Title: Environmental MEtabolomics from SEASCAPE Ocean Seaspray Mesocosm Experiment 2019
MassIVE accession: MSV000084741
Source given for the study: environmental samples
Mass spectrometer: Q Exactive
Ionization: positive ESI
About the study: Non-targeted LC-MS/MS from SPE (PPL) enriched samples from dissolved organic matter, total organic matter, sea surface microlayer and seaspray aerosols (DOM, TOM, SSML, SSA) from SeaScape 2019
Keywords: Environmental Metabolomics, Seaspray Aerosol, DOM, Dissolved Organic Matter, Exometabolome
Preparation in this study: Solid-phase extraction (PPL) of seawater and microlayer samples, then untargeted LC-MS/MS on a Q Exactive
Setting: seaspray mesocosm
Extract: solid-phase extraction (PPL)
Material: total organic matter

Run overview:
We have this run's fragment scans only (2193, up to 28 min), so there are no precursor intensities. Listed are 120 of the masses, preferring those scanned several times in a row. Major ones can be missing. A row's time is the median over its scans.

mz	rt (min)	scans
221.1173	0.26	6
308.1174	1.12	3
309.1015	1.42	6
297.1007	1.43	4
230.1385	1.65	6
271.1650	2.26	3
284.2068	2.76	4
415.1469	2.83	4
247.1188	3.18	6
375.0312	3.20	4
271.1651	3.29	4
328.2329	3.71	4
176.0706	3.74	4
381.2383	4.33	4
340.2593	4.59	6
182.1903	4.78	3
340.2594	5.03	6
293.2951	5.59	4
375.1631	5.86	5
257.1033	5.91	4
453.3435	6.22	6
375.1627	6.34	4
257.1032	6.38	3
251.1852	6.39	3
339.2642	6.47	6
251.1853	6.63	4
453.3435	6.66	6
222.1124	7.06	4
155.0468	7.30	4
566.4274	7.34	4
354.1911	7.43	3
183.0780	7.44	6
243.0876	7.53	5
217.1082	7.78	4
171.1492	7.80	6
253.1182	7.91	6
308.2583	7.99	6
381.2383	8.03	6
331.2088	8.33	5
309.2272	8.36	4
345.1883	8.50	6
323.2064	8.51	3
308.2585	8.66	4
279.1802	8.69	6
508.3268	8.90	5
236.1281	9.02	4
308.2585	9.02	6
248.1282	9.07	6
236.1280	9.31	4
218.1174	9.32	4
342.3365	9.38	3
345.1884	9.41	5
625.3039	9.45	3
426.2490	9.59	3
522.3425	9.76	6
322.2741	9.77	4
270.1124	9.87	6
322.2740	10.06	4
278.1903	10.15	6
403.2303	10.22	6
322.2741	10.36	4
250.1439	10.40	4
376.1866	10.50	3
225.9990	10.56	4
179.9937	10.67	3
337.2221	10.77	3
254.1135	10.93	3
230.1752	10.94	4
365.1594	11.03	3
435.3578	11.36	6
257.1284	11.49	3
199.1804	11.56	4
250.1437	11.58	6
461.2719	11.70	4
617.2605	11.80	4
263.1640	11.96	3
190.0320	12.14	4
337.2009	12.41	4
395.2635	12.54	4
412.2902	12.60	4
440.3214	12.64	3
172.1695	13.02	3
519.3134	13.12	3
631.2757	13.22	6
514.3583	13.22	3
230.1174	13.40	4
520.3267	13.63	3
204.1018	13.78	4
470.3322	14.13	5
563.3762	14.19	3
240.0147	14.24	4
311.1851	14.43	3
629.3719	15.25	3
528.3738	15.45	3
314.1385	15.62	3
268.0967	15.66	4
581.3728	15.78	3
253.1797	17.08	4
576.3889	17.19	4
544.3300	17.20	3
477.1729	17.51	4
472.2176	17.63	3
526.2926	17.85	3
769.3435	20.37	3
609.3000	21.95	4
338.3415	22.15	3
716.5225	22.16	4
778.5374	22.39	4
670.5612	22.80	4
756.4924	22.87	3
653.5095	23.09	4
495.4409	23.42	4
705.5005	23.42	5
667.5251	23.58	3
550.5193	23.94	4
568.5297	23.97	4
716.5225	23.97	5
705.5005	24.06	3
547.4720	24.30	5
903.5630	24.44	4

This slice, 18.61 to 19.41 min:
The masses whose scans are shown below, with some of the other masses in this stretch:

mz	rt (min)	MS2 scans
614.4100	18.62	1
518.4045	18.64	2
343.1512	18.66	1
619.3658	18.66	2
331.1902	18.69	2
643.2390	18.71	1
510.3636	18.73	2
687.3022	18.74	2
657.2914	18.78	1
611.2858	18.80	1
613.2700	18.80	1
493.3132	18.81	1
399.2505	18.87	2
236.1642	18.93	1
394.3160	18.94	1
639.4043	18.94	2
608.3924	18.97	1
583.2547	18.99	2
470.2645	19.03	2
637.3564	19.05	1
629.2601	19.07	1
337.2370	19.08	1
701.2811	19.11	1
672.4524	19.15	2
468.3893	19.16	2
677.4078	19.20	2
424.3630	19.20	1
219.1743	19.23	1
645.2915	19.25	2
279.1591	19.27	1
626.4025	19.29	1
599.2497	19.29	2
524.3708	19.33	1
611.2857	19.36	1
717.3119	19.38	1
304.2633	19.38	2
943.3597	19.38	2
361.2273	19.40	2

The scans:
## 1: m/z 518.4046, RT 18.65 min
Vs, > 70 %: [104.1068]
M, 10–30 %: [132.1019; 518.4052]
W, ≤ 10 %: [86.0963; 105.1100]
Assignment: [M+H]+ of C28H55NO7; a weak lead is LDGCC 18:0, CCCCCCCCCCCCCCCCCC(=O)OCC(O)COC(OCC[N+](C)(C)C)C(=O)[O-] or something close to it. (p = 0.63).
Annotated peaks:
m/z 518.4052 precursor
m/z 132.1019 C6H14NO2+
m/z 104.1068 C5H14NO+

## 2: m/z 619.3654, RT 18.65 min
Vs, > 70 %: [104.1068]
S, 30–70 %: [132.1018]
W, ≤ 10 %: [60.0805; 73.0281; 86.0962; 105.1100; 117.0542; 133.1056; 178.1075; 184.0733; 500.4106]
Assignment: Tentative composition C29H56NaO12+. This ion alone may not settle the call. Some main peaks are unassigned, so the spectrum may be mixed.

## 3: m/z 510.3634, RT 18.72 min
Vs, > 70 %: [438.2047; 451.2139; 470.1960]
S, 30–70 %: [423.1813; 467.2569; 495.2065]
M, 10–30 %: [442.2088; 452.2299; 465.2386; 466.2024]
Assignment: Tentative composition C25H52NO9+. This scan alone may not settle the call. Some main peaks are unassigned, so the spectrum may be mixed.

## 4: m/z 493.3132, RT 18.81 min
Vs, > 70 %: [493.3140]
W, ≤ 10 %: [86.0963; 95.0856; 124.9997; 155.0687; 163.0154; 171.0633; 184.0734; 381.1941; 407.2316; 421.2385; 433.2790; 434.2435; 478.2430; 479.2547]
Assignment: Fragments with one fitting formula: 95.0856 C7H11+, 86.0963 C5H12N+. No confident formula. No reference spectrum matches.

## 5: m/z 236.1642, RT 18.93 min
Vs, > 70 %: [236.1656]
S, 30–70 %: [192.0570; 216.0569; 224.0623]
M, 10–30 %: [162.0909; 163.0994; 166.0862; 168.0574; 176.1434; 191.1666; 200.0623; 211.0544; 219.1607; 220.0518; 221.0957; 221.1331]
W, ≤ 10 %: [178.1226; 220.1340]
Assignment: The ion is C14H22NO2+. This scan alone may not settle the call.

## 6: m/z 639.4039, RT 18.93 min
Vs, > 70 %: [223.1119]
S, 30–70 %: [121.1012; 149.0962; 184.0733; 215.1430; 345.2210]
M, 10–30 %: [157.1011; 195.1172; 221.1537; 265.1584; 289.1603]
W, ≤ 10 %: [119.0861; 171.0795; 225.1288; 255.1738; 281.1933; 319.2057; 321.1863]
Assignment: Fragments with one fitting formula: 157.1011 C12H13+, 149.0962 C10H13O+, 121.1012 C9H13+. No confident formula. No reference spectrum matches.

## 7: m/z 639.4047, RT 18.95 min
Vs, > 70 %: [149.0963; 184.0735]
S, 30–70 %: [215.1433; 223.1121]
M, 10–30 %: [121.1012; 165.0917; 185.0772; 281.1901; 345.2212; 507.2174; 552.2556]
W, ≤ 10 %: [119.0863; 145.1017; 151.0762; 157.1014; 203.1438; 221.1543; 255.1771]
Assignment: Fragments with one fitting formula: 157.1014 C12H13+, 149.0963 C10H13O+, 121.1012 C9H13+. No confident formula. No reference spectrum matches.

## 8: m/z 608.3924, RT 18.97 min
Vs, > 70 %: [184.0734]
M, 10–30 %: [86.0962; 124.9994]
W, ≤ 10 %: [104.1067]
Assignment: Tentatively the lipid PC 22:1;O (C30H58NO9P, [M+H]+). (p = 0.79).
Annotated peaks:
m/z 184.0734 C5H15NO4P+
m/z 124.9994 C2H6O4P+
m/z 104.1067 C5H14NO+
m/z 86.0962 C5H12N+

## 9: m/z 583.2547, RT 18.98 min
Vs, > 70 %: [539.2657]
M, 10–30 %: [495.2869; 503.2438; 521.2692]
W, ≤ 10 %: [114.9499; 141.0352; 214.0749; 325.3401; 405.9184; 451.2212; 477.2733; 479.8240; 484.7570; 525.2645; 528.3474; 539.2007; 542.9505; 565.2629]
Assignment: Tentative composition C33H35N4O6+. (p = 0.69).
Annotated peaks:
m/z 539.2657 C32H35N4O4+ (CO2 lost)
m/z 451.2212 C26H31N2O5+ (C7H4N2O lost)

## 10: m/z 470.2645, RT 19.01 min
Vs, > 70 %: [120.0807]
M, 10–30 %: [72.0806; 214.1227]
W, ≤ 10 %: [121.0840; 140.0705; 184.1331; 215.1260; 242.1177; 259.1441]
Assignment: Tentative composition C26H36N3O5+. (p = 0.69).
Annotated peaks:
m/z 259.1441 C15H19N2O2+
m/z 242.1177 C15H16NO2+
m/z 214.1227 C14H16NO+
m/z 184.1331 C10H18NO2+
m/z 120.0807 C8H10N+
m/z 72.0806 C4H10N+

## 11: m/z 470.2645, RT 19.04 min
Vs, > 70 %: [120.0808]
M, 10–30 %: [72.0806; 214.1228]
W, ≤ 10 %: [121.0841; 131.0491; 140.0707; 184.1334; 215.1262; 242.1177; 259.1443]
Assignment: Tentative composition C26H36N3O5+. (p = 0.69).
Annotated peaks:
m/z 259.1443 C15H19N2O2+
m/z 242.1177 C15H16NO2+
m/z 214.1228 C14H16NO+
m/z 184.1334 C10H18NO2+
m/z 120.0808 C8H10N+
m/z 72.0806 C4H10N+

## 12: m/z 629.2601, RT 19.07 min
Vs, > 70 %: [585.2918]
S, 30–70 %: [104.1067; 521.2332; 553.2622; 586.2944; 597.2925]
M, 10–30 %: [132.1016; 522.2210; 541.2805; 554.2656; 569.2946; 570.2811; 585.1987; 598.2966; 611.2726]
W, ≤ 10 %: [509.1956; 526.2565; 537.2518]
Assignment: Fragments with one fitting formula: 132.1016 C6H14NO2+, 104.1067 C5H14NO+. Possible markers: 104.1067 (choline). No confident formula. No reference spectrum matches.

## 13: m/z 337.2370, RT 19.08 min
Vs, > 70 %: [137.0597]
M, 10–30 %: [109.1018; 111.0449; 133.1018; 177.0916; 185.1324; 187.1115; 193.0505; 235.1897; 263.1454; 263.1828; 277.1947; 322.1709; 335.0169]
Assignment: C20H33O4+; most likely C20H32O4 as [M+H]+. No structure assigned. (p = 0.72).
Annotated peaks:
m/z 235.1897 C12H27O4+ (C8H6 lost)
m/z 185.1324 C14H17+
m/z 177.0916 C11H13O2+ (C9H20O2 lost)
m/z 137.0597 C8H9O2+
m/z 133.1018 C10H13+
m/z 111.0449 C6H7O2+
m/z 109.1018 C8H13+

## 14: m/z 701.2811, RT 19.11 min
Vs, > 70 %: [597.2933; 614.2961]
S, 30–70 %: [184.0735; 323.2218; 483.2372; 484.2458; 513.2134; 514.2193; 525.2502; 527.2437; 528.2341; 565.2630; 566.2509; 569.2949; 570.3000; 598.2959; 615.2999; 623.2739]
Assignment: Losses from the precursor: C6H8O6 to 525.2502. No confident formula. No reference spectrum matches.

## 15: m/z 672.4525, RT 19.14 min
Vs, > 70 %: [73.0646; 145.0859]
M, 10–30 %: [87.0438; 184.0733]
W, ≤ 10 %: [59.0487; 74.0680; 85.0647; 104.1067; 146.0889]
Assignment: C32H66NO13+; most likely C32H62O13 as [M+NH4]+. No structure assigned. (p = 0.88).
Annotated peaks:
m/z 145.0859 C7H13O3+
m/z 87.0438 C4H7O2+
m/z 73.0646 C4H9O+

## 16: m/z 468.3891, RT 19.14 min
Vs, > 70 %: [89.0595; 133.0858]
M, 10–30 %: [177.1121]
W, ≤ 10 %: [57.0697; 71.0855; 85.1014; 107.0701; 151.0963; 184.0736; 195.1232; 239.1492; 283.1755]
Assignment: C24H54NO7+; most likely C24H50O7 as [M+NH4]+. No structure assigned. (p = 0.83).
Annotated peaks:
m/z 283.1755 C12H27O7+ (C12H27N lost)
m/z 239.1492 C10H23O6+
m/z 195.1232 C8H19O5+
m/z 107.0701 C4H11O3+
Chance of each structure for C24H50O7 [M+NH4]+:
0.38 Hexaethylene glycol monododecyl ether, CCCCCCCCCCCCOCCOCCOCCOCCOCCOCCO
0.05 CCCCCCCCCCC(C)OCCOCCOCCOCCOCCOCCO (in silico)
0.57 none of these

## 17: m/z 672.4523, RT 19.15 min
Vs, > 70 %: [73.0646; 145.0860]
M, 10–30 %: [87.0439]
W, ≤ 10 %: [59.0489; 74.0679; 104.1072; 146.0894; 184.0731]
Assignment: C32H66NO13+; most likely C32H62O13 as [M+NH4]+. No structure assigned. (p = 0.87).
Annotated peaks:
m/z 145.0860 C7H13O3+
m/z 87.0439 C4H7O2+
m/z 73.0646 C4H9O+

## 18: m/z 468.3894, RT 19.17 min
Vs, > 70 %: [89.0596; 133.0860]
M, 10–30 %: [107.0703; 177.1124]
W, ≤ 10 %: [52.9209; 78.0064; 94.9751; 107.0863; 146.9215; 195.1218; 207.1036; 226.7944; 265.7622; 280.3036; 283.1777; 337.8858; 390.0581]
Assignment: C24H54NO7+; most likely C24H50O7 as [M+NH4]+. No structure assigned. (p = 0.74).
Annotated peaks:
m/z 195.1218 C8H19O5+
m/z 107.0863 C8H11+
m/z 107.0703 C4H11O3+
Chance of each structure for C24H50O7 [M+NH4]+:
0.14 Hexaethylene glycol monododecyl ether, CCCCCCCCCCCCOCCOCCOCCOCCOCCOCCO
0.10 CCCCCCCCCCC(C)OCCOCCOCCOCCOCCOCCO (in silico)
0.05 CC(C)CC(C)CC(CC(C)C)OCCOCCOCCOCCOCCOCCO
0.71 none of these

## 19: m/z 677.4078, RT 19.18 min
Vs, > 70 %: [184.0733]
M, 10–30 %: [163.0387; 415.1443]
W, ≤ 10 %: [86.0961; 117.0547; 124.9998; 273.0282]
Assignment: Elutes with scan 15, and together they fit one molecule, C32H62O13, as [M+NH4]+ there and [M+Na]+ here. Without that clue: Fragments with one fitting formula: 117.0547 C5H9O3+, 86.0961 C5H12N+. No confident formula. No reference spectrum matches.

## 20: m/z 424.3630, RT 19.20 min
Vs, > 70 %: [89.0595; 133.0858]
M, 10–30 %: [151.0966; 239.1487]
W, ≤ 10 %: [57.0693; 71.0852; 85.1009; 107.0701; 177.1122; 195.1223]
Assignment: [M+NH4]+ of C22H46O6; probably Laureth-5, CCCCCCCCCCCCOCCOCCOCCOCCOCCO or a near isomer. (p = 0.80).
Annotated peaks:
m/z 239.1487 C10H23O6+ (C12H27N lost)
m/z 195.1223 C8H19O5+
m/z 151.0966 C6H15O4+
m/z 107.0701 C4H11O3+

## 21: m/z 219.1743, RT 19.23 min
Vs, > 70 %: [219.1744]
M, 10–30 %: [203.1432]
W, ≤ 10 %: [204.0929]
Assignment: The ion is C15H23O+. This scan alone may not settle the call. (p = 0.97).
Annotated peaks:
m/z 219.1744 precursor
m/z 203.1432 C14H19O+ (CH4 lost)

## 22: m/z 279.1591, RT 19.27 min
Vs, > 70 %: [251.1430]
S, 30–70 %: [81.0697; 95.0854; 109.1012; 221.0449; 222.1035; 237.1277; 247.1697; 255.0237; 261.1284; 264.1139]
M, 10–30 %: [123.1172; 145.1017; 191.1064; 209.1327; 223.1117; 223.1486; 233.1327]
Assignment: Tentative composition C16H23O4+.

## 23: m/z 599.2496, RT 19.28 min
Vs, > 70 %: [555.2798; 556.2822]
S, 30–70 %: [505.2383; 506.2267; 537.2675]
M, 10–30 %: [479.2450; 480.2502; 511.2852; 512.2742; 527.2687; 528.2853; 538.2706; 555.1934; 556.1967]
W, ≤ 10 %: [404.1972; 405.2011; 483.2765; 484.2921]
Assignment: The ion is C33H35N4O7+. This scan alone may not settle the call. Some main peaks are unassigned, so the spectrum may be mixed.

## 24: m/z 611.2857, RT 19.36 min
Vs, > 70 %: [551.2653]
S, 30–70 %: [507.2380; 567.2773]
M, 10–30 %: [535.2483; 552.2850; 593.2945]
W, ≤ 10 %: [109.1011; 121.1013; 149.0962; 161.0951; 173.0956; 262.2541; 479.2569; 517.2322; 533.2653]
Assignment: Tentative composition C35H39N4O6+. (p = 0.51).
Annotated peaks:
m/z 552.2850 C34H38N3O4+ (CHNO2 lost)
m/z 551.2653 C33H35N4O4+ (C2H4O2 lost)
m/z 533.2653 C31H37N2O6+ (C4H2N2 lost)
m/z 517.2322 C30H33N2O6+ (C5H6N2 lost)
m/z 507.2380 C31H31N4O3+ (C4H8O3 lost)
m/z 479.2569 C33H35O3+ (C2H4N4O3 lost)
m/z 173.0956 C12H13O+
m/z 161.0951 C11H13O+
m/z 149.0962 C10H13O+
m/z 121.1013 C9H13+
m/z 109.1011 C8H13+

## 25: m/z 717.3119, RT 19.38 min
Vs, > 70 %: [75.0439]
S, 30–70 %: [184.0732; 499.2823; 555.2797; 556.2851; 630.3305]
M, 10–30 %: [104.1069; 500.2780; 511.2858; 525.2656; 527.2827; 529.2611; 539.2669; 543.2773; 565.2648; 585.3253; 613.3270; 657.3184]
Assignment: Fragments with one fitting formula: 104.1069 C5H14NO+, 75.0439 C3H7O2+. Possible markers: 104.1069 (choline). No confident formula. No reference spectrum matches.

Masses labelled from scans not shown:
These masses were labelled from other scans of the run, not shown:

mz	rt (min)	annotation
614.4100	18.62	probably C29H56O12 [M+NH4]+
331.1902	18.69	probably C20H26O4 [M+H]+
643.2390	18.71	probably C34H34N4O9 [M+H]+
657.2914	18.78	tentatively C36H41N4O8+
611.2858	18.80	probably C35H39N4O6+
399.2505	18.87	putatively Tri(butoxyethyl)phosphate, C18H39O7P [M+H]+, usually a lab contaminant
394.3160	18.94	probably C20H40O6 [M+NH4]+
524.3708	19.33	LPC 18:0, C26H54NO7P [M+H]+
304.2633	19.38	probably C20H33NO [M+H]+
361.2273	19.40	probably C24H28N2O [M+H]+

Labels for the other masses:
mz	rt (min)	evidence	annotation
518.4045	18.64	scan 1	tentatively LDGCC 18:0 or an isomer, C28H55NO7 [M+H]+
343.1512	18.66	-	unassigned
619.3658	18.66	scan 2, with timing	probably [M+Na]+ of the molecule that gives 614.4100 (C29H56O12)
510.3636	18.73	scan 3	tentatively C25H52NO9+ (the spectrum may be mixed)
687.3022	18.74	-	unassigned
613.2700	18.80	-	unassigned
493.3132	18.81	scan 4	unassigned
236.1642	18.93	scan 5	probably C14H22NO2+
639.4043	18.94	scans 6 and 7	unassigned
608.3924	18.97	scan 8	tentatively PC 22:1;O, C30H58NO9P [M+H]+
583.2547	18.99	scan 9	tentatively C33H35N4O6+
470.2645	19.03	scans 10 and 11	tentatively C26H36N3O5+
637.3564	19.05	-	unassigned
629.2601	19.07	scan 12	unassigned
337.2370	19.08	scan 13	probably C20H32O4 [M+H]+
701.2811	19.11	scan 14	unassigned
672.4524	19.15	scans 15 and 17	probably C32H62O13 [M+NH4]+
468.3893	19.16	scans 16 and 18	probably C24H50O7 [M+NH4]+
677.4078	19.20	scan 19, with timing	probably [M+Na]+ of the molecule that gives 672.4524 (C32H62O13)
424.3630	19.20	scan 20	likely Laureth-5 or an isomer, C22H46O6 [M+NH4]+, usually a lab contaminant
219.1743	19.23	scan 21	probably C15H23O+
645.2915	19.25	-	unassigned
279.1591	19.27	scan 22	tentatively C16H23O4+
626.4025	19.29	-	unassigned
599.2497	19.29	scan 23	probably C33H35N4O7+ (the spectrum may be mixed)
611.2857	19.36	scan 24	tentatively C35H39N4O6+
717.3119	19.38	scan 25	unassigned
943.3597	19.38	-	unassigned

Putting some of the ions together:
- At 18.62 min, 2 masses probably come from one molecule, C29H56O12: 614.4100 [M+NH4]+ and 619.3658 [M+Na]+.
- At 19.15 min, 2 masses probably come from one molecule, C32H62O13: 672.4524 [M+NH4]+ and 677.4078 [M+Na]+.